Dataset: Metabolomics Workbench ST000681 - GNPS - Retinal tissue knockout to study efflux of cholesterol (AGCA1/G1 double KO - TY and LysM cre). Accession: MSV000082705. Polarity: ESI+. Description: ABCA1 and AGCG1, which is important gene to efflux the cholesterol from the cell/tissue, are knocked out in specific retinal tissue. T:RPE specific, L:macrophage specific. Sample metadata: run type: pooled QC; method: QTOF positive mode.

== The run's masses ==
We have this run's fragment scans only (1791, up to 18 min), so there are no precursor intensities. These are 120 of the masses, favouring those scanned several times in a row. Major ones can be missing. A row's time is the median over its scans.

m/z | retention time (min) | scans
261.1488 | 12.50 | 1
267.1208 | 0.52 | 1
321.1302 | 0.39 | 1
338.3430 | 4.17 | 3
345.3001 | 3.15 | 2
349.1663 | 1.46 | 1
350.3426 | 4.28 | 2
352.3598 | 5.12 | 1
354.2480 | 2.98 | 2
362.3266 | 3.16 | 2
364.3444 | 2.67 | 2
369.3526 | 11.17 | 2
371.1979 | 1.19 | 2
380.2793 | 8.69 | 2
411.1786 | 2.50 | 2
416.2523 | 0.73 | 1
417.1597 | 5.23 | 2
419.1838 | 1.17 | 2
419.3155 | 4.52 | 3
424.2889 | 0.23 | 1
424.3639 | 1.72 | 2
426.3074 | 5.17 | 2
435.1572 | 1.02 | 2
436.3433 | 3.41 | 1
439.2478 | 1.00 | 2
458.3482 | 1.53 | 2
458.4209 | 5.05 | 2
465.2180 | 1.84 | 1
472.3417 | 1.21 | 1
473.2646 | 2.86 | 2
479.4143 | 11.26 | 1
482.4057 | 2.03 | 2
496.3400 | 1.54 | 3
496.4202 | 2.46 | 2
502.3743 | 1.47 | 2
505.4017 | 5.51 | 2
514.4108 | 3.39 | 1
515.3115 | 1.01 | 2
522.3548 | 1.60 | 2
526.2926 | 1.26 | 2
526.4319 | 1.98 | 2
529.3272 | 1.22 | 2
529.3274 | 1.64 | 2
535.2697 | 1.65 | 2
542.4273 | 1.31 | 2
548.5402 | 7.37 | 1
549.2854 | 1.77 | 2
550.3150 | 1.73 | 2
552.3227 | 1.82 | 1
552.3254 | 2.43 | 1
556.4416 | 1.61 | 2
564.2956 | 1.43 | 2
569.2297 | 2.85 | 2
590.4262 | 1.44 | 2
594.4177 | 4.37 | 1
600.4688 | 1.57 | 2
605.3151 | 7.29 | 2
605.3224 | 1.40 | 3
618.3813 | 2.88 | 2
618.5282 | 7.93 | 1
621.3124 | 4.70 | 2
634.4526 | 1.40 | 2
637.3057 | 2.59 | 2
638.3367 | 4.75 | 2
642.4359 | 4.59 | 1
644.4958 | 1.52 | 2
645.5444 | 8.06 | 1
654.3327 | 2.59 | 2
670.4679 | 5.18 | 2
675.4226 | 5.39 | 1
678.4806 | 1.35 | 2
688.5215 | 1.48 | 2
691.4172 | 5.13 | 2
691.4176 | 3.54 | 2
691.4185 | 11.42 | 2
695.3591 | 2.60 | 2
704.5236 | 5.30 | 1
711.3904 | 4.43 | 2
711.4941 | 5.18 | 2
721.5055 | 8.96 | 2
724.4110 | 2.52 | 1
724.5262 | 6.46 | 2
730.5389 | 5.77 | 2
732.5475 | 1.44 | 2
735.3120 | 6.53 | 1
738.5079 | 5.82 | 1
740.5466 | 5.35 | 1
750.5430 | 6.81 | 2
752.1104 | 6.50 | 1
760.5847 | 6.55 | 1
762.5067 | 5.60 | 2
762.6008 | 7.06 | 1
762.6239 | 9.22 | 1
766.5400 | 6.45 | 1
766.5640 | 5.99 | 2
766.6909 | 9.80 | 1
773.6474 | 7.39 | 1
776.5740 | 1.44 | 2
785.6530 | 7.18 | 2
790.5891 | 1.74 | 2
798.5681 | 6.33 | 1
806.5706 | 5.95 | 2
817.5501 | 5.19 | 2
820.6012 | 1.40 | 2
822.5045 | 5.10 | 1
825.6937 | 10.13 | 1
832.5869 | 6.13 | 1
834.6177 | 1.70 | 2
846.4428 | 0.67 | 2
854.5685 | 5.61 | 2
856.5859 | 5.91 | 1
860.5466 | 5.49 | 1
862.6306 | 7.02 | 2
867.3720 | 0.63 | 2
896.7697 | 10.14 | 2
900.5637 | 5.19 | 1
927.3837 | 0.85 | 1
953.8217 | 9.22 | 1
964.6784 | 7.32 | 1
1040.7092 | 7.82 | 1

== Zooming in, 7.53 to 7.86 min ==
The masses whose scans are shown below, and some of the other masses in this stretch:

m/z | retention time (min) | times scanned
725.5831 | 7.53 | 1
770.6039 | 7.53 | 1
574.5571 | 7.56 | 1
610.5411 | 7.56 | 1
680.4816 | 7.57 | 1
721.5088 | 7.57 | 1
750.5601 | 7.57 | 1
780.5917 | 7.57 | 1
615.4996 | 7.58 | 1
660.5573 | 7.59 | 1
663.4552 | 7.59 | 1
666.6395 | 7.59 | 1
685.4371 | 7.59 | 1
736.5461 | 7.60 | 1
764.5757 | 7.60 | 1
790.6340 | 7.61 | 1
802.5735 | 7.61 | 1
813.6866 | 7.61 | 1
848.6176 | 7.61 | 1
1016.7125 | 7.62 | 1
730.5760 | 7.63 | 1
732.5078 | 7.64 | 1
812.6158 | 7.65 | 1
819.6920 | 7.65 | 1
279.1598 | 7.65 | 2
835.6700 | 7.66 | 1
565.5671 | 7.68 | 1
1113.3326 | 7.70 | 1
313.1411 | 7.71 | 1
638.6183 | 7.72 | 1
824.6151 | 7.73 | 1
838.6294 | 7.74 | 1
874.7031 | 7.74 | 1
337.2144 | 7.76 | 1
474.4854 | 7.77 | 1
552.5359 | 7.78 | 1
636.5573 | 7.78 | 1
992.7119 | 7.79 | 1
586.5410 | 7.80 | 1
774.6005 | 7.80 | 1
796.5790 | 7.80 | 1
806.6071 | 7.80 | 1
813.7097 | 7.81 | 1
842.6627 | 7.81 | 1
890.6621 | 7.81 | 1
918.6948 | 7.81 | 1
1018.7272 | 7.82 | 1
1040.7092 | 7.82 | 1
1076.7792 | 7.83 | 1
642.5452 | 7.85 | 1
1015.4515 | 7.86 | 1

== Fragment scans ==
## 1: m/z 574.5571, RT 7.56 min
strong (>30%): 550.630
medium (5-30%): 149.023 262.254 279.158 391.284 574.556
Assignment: Ion formula C38H72NO2+; adduct and structure open. This scan alone may not settle the call. Some main peaks are unassigned, so the spectrum may be mixed.

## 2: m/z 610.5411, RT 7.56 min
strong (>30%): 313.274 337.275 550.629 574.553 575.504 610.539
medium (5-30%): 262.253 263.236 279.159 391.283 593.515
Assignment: Ion formula C37H72NO5+; adduct and structure open. (p = 0.98). Class: Glycerolipids.
Peak assignments: 610.539 C37H72NO5+ precursor | 593.515 C37H69O5+ (loss of NH3) | 575.504 C37H67O4+ (loss of H2O + NH3) | 337.275 C21H37O3+ | 313.274 C19H37O3+ | 279.159 C16H23O4+ | 263.236 C18H31O+ | 262.253 C18H32N+

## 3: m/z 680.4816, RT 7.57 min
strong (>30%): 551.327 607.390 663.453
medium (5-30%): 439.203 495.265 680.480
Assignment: Likely Tris(2,4-di-tert-butylphenyl)phosphate, CC(C)(C)c1ccc(OP(=O)(Oc2ccc(C(C)(C)C)cc2C(C)(C)C)Oc2ccc(C(C)(C)C)cc2C(C)(C)C)c(C(C)(C)C)c1 (C42H63O4P, [M+NH4]+). (p = 0.73). Class: Organic phosphoric acids and derivatives.
Structure candidates for C42H63O4P [M+NH4]+, most likely first: 0.73 Tris(2,4-di-tert-butylphenyl)phosphate, CC(C)(C)c1ccc(OP(=O)(Oc2ccc(C(C)(C)C)cc2C(C)(C)C)Oc2ccc(C(C)(C)C)cc2C(C)(C)C)c(C(C)(C)C)c1 | 0.04 tris(3,5-ditert-butylphenyl) phosphate, CC(C)(C)c1cc(OP(=O)(Oc2cc(C(C)(C)C)cc(C(C)(C)C)c2)Oc2cc(C(C)(C)C)cc(C(C)(C)C)c2)cc(C(C)(C)C)c1 | 0.23 other
Peak assignments: 680.480 C42H67NO4P+ precursor | 663.453 C42H64O4P+ (loss of NH3) | 607.390 C38H56O4P+ (loss of C4H11N) | 551.327 C34H48O4P+ | 495.265 C30H40O4P+ | 439.203 C26H32O4P+

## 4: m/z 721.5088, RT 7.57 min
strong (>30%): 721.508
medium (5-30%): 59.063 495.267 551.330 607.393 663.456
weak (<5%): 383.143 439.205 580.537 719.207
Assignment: Best ion formula, uncertain: C44H70N2O4P+. Another ion of the same compound would help confirm this. (p = 0.79).
Peak assignments: 721.508 C44H70N2O4P+ precursor | 663.456 C42H64O4P+ (loss of C2H6N2) | 551.330 C34H48O4P+ | 495.267 C30H40O4P+ | 439.205 C26H32O4P+

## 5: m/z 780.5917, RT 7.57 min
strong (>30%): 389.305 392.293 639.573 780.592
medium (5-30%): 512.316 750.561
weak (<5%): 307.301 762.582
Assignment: A weak lead: PE O-40:5, C45H82NO7P, [M+H]+. (p = 0.52).
Peak assignments: 780.592 C45H83NO7P+ precursor | 762.582 C45H81NO6P+ (loss of H2O) | 639.573 C43H75O3+ | 512.316 C27H47NO6P+ | 389.305 C25H41O3+ | 307.301 C21H39O+

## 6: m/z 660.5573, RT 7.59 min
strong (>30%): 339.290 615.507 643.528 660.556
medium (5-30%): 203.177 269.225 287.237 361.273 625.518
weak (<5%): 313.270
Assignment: DG 18:1_20:4, C41H70O5, [M+NH4]+; diacylglycerol by its class-specific fragments.
Peak assignments: 660.556 C41H74NO5+ precursor | 643.528 C41H71O5+ (loss of NH3) | 625.518 C41H69O4+ (loss of H2O + NH3) | 361.273 C23H37O3+ | 339.290 C21H39O3+ | 287.237 C20H31O+ | 269.225 C20H29+

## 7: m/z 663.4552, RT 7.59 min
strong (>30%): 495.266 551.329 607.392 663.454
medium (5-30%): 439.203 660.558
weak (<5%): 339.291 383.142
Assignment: Comes out with scan 3, and together they fit one molecule, C42H63O4P, as [M+NH4]+ there and [M+H]+ here. Level 3: C42H63O4P | [M+H]+ | Tris(2,4-di-tert-butylphenyl)phosphate or isomer | CC(C)(C)c1ccc(OP(=O)(Oc2ccc(C(C)(C)C)cc2C(C)(C)C)Oc2ccc(C(C)(C)C)cc2C(C)(C)C)c(C(C)(C)C)c1. Class: Organic acids and derivatives > Organic phosphoric acids and derivatives.
Peak assignments: 663.454 C42H64O4P+ precursor | 607.392 C38H56O4P+ (loss of C4H8) | 551.329 C34H48O4P+ | 495.266 C30H40O4P+ | 439.203 C26H32O4P+ | 383.142 C22H24O4P+

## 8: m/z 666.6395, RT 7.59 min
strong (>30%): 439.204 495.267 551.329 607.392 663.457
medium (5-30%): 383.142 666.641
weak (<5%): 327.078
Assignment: Best ion formula, uncertain: C42H84NO4+. Some main peaks are unassigned, so the spectrum may be mixed.

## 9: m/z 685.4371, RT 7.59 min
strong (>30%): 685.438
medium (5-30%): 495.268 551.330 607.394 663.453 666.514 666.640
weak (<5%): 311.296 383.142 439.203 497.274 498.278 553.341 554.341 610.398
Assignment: Comes out with scan 3, and together they fit one molecule, C42H63O4P, as [M+NH4]+ there and [M+Na]+ here. So this ion is probably C42H63NaO4P+.

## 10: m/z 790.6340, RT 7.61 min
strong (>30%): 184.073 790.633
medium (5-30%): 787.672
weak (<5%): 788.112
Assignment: PC 36:0, C44H88NO8P, [M+H]+; phosphatidylcholine by its class-specific fragments. Sum composition; the individual chains are not resolved.
Peak assignments: 790.633 C44H89NO8P+ precursor | 184.073 C5H15NO4P+

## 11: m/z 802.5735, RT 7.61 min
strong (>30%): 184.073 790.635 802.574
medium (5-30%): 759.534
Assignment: Elutes with scan 5, and the two masses fit one molecule, C45H82NO7P, as [M+H]+ there and [M+Na]+ here. That would make the ion C45H82NNaO7P+.

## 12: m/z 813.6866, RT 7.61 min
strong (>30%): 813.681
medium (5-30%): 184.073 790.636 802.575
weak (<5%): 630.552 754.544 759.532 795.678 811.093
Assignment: SM 42:2;O2, C47H93N2O6P, [M+H]+; sphingomyelin by its class-specific fragments. Only the total of carbons and double bonds is known.
Peak assignments: 813.681 C47H94N2O6P+ precursor | 795.678 C47H92N2O5P+ (loss of H2O) | 184.073 C5H15NO4P+

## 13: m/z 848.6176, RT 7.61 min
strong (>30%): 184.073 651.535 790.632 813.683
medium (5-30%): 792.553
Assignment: Best ion formula, uncertain: C49H87NO8P+.

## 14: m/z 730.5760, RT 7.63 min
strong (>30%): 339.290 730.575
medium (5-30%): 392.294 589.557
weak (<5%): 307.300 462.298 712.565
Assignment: Ion formula C41H81NO7P+; adduct and structure open. (p = 1.00). Class: Glycerophospholipids.
Peak assignments: 730.575 C41H81NO7P+ precursor | 712.565 C41H79NO6P+ (loss of H2O) | 589.557 C39H73O3+ | 462.298 C23H45NO6P+ | 339.290 C21H39O3+ | 307.300 C21H39O+

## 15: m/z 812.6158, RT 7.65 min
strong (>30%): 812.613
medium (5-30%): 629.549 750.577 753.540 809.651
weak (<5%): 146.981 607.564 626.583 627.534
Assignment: Appears at about the same time as scan 10, and together they fit one molecule, C44H88NO8P, as [M+H]+ there and [M+Na]+ here. The ion is then C44H88NNaO8P+.
Peak assignments: 812.613 C44H88NNaO8P+ precursor | 753.540 C41H79NaO8P+ (loss of C3H9N) | 146.981 C2H5NaO4P+

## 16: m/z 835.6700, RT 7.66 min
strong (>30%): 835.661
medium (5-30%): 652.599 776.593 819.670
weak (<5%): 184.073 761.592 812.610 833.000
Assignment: Appears at about the same time as scan 12, and together they fit one molecule, C47H93N2O6P, as [M+H]+ there and [M+Na]+ here. Lipid SM 42:2;O2 (C47H93N2O6P, [M+Na]+); chains and positions are not fixed. (p = 0.90).
Peak assignments: 835.661 C47H93N2NaO6P+ precursor | 776.593 C44H84NNaO6P+ (loss of C3H9N) | 761.592 C43H83N2NaO5P+ (loss of C4H10O)

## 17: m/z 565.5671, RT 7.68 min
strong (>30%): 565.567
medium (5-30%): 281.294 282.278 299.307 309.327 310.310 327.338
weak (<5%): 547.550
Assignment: Likely N-[2-(hexadecanoylamino)ethyl]octadecanamide, CCCCCCCCCCCCCCCCCC(=O)NCCNC(=O)CCCCCCCCCCCCCCC or a close isomer (C36H72N2O2, [M+H]+). (p = 0.73). Class: Fatty Acyls.
Peak assignments: 565.567 C36H73N2O2+ precursor | 327.338 C20H43N2O+ | 310.310 C20H40NO+ | 309.327 C20H41N2+ | 299.307 C18H39N2O+ | 282.278 C18H36NO+ | 281.294 C18H37N2+

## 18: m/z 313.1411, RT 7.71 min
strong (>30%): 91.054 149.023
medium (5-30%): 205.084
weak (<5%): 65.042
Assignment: Likely Benzyl butyl phthalate, CCCCOC(=O)c1ccccc1C(=O)OCc1ccccc1 or a close isomer (C19H20O4, [M+H]+). (p = 0.81). Class: Benzene and substituted derivatives.
Structure candidates for C19H20O4 [M+H]+, most likely first: 0.45 Benzyl butyl phthalate, CCCCOC(=O)c1ccccc1C(=O)OCc1ccccc1 | 0.55 other
Peak assignments: 149.023 C8H5O3+ | 91.054 C7H7+

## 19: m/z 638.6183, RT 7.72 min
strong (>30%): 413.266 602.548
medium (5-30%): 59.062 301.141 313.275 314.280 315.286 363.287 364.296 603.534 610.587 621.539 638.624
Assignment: Reads as inorganic or metal-containing ion. This scan alone may not settle the call. (p = 0.78)

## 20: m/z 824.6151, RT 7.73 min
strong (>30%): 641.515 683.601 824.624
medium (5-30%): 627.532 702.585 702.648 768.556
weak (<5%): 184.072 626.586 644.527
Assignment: Precursor ion composition C47H87NO8P+; no structure assigned.
Peak assignments: 824.624 C47H87NO8P+ precursor | 768.556 C43H79NO8P+ (loss of C4H8) | 683.601 C45H79O4+ | 627.532 C41H71O4+ | 626.586 C42H76NO2+ | 184.072 C5H15NO4P+

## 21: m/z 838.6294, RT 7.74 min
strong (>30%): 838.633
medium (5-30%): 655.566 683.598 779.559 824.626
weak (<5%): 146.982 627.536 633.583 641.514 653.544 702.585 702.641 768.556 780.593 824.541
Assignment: Best ion formula, uncertain: C46H90NNaO8P+. Another ion of the same compound would help confirm this. (p = 0.78).
Peak assignments: 838.633 C46H90NNaO8P+ precursor | 779.559 C43H81NaO8P+ (loss of C3H9N) | 768.556 C41H80NNaO8P+ (loss of C5H10) | 627.536 C39H72NaO4+ | 146.982 C2H5NaO4P+

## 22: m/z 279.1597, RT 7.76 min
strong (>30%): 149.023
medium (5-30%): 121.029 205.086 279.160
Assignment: Ion C16H23O4+, likely [M+H]+ of C16H22O4; structure open. (p = 0.97). Class: Benzene and substituted derivatives.
Structure candidates for C16H22O4 [M+H]+, most likely first: 0.49 Octyl hydrogen phthalate, CCCCCCCCOC(=O)c1ccccc1C(=O)O | 0.08 Dibutyl phthalate, CCCCOC(=O)c1ccccc1C(=O)OCCCC | 0.03 Diisobutyl phthalate, CC(C)COC(=O)c1ccccc1C(=O)OCC(C)C | 0.40 other
Peak assignments: 279.160 C16H23O4+ precursor | 205.086 C12H13O3+ (loss of C4H10O) | 149.023 C8H5O3+ | 121.029 C7H5O2+

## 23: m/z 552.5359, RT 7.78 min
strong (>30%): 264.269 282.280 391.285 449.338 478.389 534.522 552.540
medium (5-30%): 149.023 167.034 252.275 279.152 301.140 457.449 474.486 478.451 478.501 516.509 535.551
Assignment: Fragments are those of a ceramide. Mass fits Cer 18:1;O2/17:0, C35H69NO3, as [M+H]+.
Peak assignments: 552.540 C35H70NO3+ precursor | 534.522 C35H68NO2+ (loss of H2O) | 478.501 C32H64NO+ (loss of C3H6O2) | 282.280 C18H36NO+ | 264.269 C18H34N+

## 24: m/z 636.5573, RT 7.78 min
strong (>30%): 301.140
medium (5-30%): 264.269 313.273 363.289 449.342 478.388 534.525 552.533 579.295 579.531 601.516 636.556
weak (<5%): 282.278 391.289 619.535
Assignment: Best ion formula, uncertain: C39H74NO5+. Some main peaks are unassigned, so the spectrum may be mixed.

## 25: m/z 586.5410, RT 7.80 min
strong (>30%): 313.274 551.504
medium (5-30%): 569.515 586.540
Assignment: Level 3: DG 16:0_16:0 | C35H68O5 | [M+NH4]+. Branching and the place of the chain on the backbone are not determined.
Peak assignments: 586.540 C35H72NO5+ precursor | 569.515 C35H69O5+ (loss of NH3) | 551.504 C35H67O4+ (loss of H2O + NH3) | 313.274 C19H37O3+

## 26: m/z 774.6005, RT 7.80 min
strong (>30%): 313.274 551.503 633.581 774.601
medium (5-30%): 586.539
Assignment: phosphatidylethanolamine; PE 38:1; C43H84NO8P; [M+H]+. Sum composition; the individual chains are not resolved.
Peak assignments: 774.601 C43H85NO8P+ precursor | 633.581 C41H77O4+ | 586.539 C35H72NO5+ | 551.503 C35H67O4+ | 313.274 C19H37O3+

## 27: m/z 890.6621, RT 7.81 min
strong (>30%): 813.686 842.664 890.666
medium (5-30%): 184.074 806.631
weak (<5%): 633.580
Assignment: Best ion formula, uncertain: C52H93NO8P+.

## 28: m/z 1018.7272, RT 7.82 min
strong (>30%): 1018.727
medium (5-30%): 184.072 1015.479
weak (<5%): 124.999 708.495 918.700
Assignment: Lipid PC 54:12 (C62H100NO8P, [M+H]+); chains and positions are not fixed. (p = 0.91).
Peak assignments: 1018.727 C62H101NO8P+ precursor | 184.072 C5H15NO4P+ | 124.999 C2H6O4P+

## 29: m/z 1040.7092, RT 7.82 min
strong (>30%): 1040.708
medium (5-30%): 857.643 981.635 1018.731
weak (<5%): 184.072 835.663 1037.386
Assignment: Appears at about the same time as scan 28, and the two masses fit one molecule, C62H100NO8P, as [M+H]+ there and [M+Na]+ here. The ion is then C62H100NNaO8P+.
Peak assignments: 1040.708 C62H100NNaO8P+ precursor | 981.635 C59H91NaO8P+ (loss of C3H9N)

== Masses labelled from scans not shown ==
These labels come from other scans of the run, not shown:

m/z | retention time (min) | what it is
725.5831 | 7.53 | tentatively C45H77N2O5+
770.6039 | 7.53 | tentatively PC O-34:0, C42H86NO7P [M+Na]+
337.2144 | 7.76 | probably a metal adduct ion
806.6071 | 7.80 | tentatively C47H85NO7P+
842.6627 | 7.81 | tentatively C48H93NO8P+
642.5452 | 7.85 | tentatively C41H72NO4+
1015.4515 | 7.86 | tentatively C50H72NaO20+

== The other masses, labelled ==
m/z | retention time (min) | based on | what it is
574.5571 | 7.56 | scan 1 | probably C38H72NO2+ (the spectrum may be mixed)
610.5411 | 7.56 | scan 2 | C37H72NO5+
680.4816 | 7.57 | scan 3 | likely Tris(2,4-di-tert-butylphenyl)phosphate, C42H63O4P [M+NH4]+, usually a lab contaminant
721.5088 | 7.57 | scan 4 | tentatively C44H70N2O4P+
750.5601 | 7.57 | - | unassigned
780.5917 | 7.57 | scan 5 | tentatively PE O-40:5, C45H82NO7P [M+H]+
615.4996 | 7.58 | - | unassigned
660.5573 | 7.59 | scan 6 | DG 18:1_20:4, C41H70O5 [M+NH4]+
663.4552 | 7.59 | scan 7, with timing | probably [M+H]+ of the molecule that gives 680.4816 (likely Tris(2,4-di-tert-butylphenyl)phosphate), usually a lab contaminant
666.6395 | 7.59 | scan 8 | tentatively C42H84NO4+ (the spectrum may be mixed)
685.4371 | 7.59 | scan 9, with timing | probably [M+Na]+ of the molecule that gives 680.4816 (likely Tris(2,4-di-tert-butylphenyl)phosphate), usually a lab contaminant
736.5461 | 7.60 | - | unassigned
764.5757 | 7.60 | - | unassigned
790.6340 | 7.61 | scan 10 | PC 36:0, C44H88NO8P [M+H]+
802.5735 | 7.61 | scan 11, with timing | probably [M+Na]+ of the molecule that gives 780.5917 (tentatively PE O-40:5)
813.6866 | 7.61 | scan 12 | SM 42:2;O2, C47H93N2O6P [M+H]+
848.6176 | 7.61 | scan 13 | tentatively C49H87NO8P+
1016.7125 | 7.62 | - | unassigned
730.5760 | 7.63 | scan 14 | C41H81NO7P+
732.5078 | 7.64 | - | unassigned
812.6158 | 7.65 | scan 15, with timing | probably [M+Na]+ of the molecule that gives 790.6340 (PC 36:0)
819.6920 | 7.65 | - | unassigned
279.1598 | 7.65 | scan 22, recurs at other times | probably C16H22O4 [M+H]+ (perhaps background, or a peak's tail)
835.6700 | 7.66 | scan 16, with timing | probably [M+Na]+ of the molecule that gives 813.6866 (SM 42:2;O2)
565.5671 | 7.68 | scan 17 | likely N-[2-(hexadecanoylamino)ethyl]octadecanamide or an isomer, C36H72N2O2 [M+H]+, usually a lab contaminant
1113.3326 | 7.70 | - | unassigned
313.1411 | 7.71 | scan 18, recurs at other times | likely Benzyl butyl phthalate or an isomer, C19H20O4 [M+H]+, usually a lab contaminant (perhaps background, or a peak's tail)
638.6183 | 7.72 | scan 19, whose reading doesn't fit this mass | unassigned
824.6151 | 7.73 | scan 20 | C47H87NO8P+
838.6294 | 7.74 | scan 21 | tentatively C46H90NNaO8P+
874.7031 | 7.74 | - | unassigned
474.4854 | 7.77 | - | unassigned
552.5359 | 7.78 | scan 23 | Cer 18:1;O2/17:0, C35H69NO3 [M+H]+
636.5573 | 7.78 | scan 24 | tentatively C39H74NO5+ (the spectrum may be mixed)
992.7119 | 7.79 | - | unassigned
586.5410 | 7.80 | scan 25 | DG 16:0_16:0, C35H68O5 [M+NH4]+
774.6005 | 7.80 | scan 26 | PE 38:1, C43H84NO8P [M+H]+
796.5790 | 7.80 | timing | probably [M+Na]+ of the molecule that gives 774.6005 (PE 38:1)
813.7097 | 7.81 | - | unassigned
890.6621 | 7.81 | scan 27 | tentatively C52H93NO8P+
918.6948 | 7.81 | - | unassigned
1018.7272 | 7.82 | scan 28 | PC 54:12, C62H100NO8P [M+H]+
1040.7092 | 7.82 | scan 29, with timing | probably [M+Na]+ of the molecule that gives 1018.7272 (PC 54:12)
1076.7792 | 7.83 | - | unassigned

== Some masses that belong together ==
- At 7.57 min, 3 masses probably come from one molecule, likely Tris(2,4-di-tert-butylphenyl)phosphate (C42H63O4P), usually a lab contaminant: 680.4816 [M+NH4]+, 663.4552 [M+H]+ and 685.4371 [M+Na]+.
- At 7.57 min, 2 masses probably come from one molecule, tentatively PE O-40:5 (C45H82NO7P): 780.5917 [M+H]+ and 802.5735 [M+Na]+.
- At 7.61 min, 2 masses probably come from one molecule, PC 36:0 (C44H88NO8P): 790.6340 [M+H]+ and 812.6158 [M+Na]+.
- At 7.61 min, 2 masses probably come from one molecule, SM 42:2;O2 (C47H93N2O6P): 813.6866 [M+H]+ and 835.6700 [M+Na]+.
- At 7.80 min, 2 masses probably come from one molecule, PE 38:1 (C43H84NO8P): 774.6005 [M+H]+ and 796.5790 [M+Na]+.
- At 7.82 min, 2 masses probably come from one molecule, PC 54:12 (C62H100NO8P): 1018.7272 [M+H]+ and 1040.7092 [M+Na]+.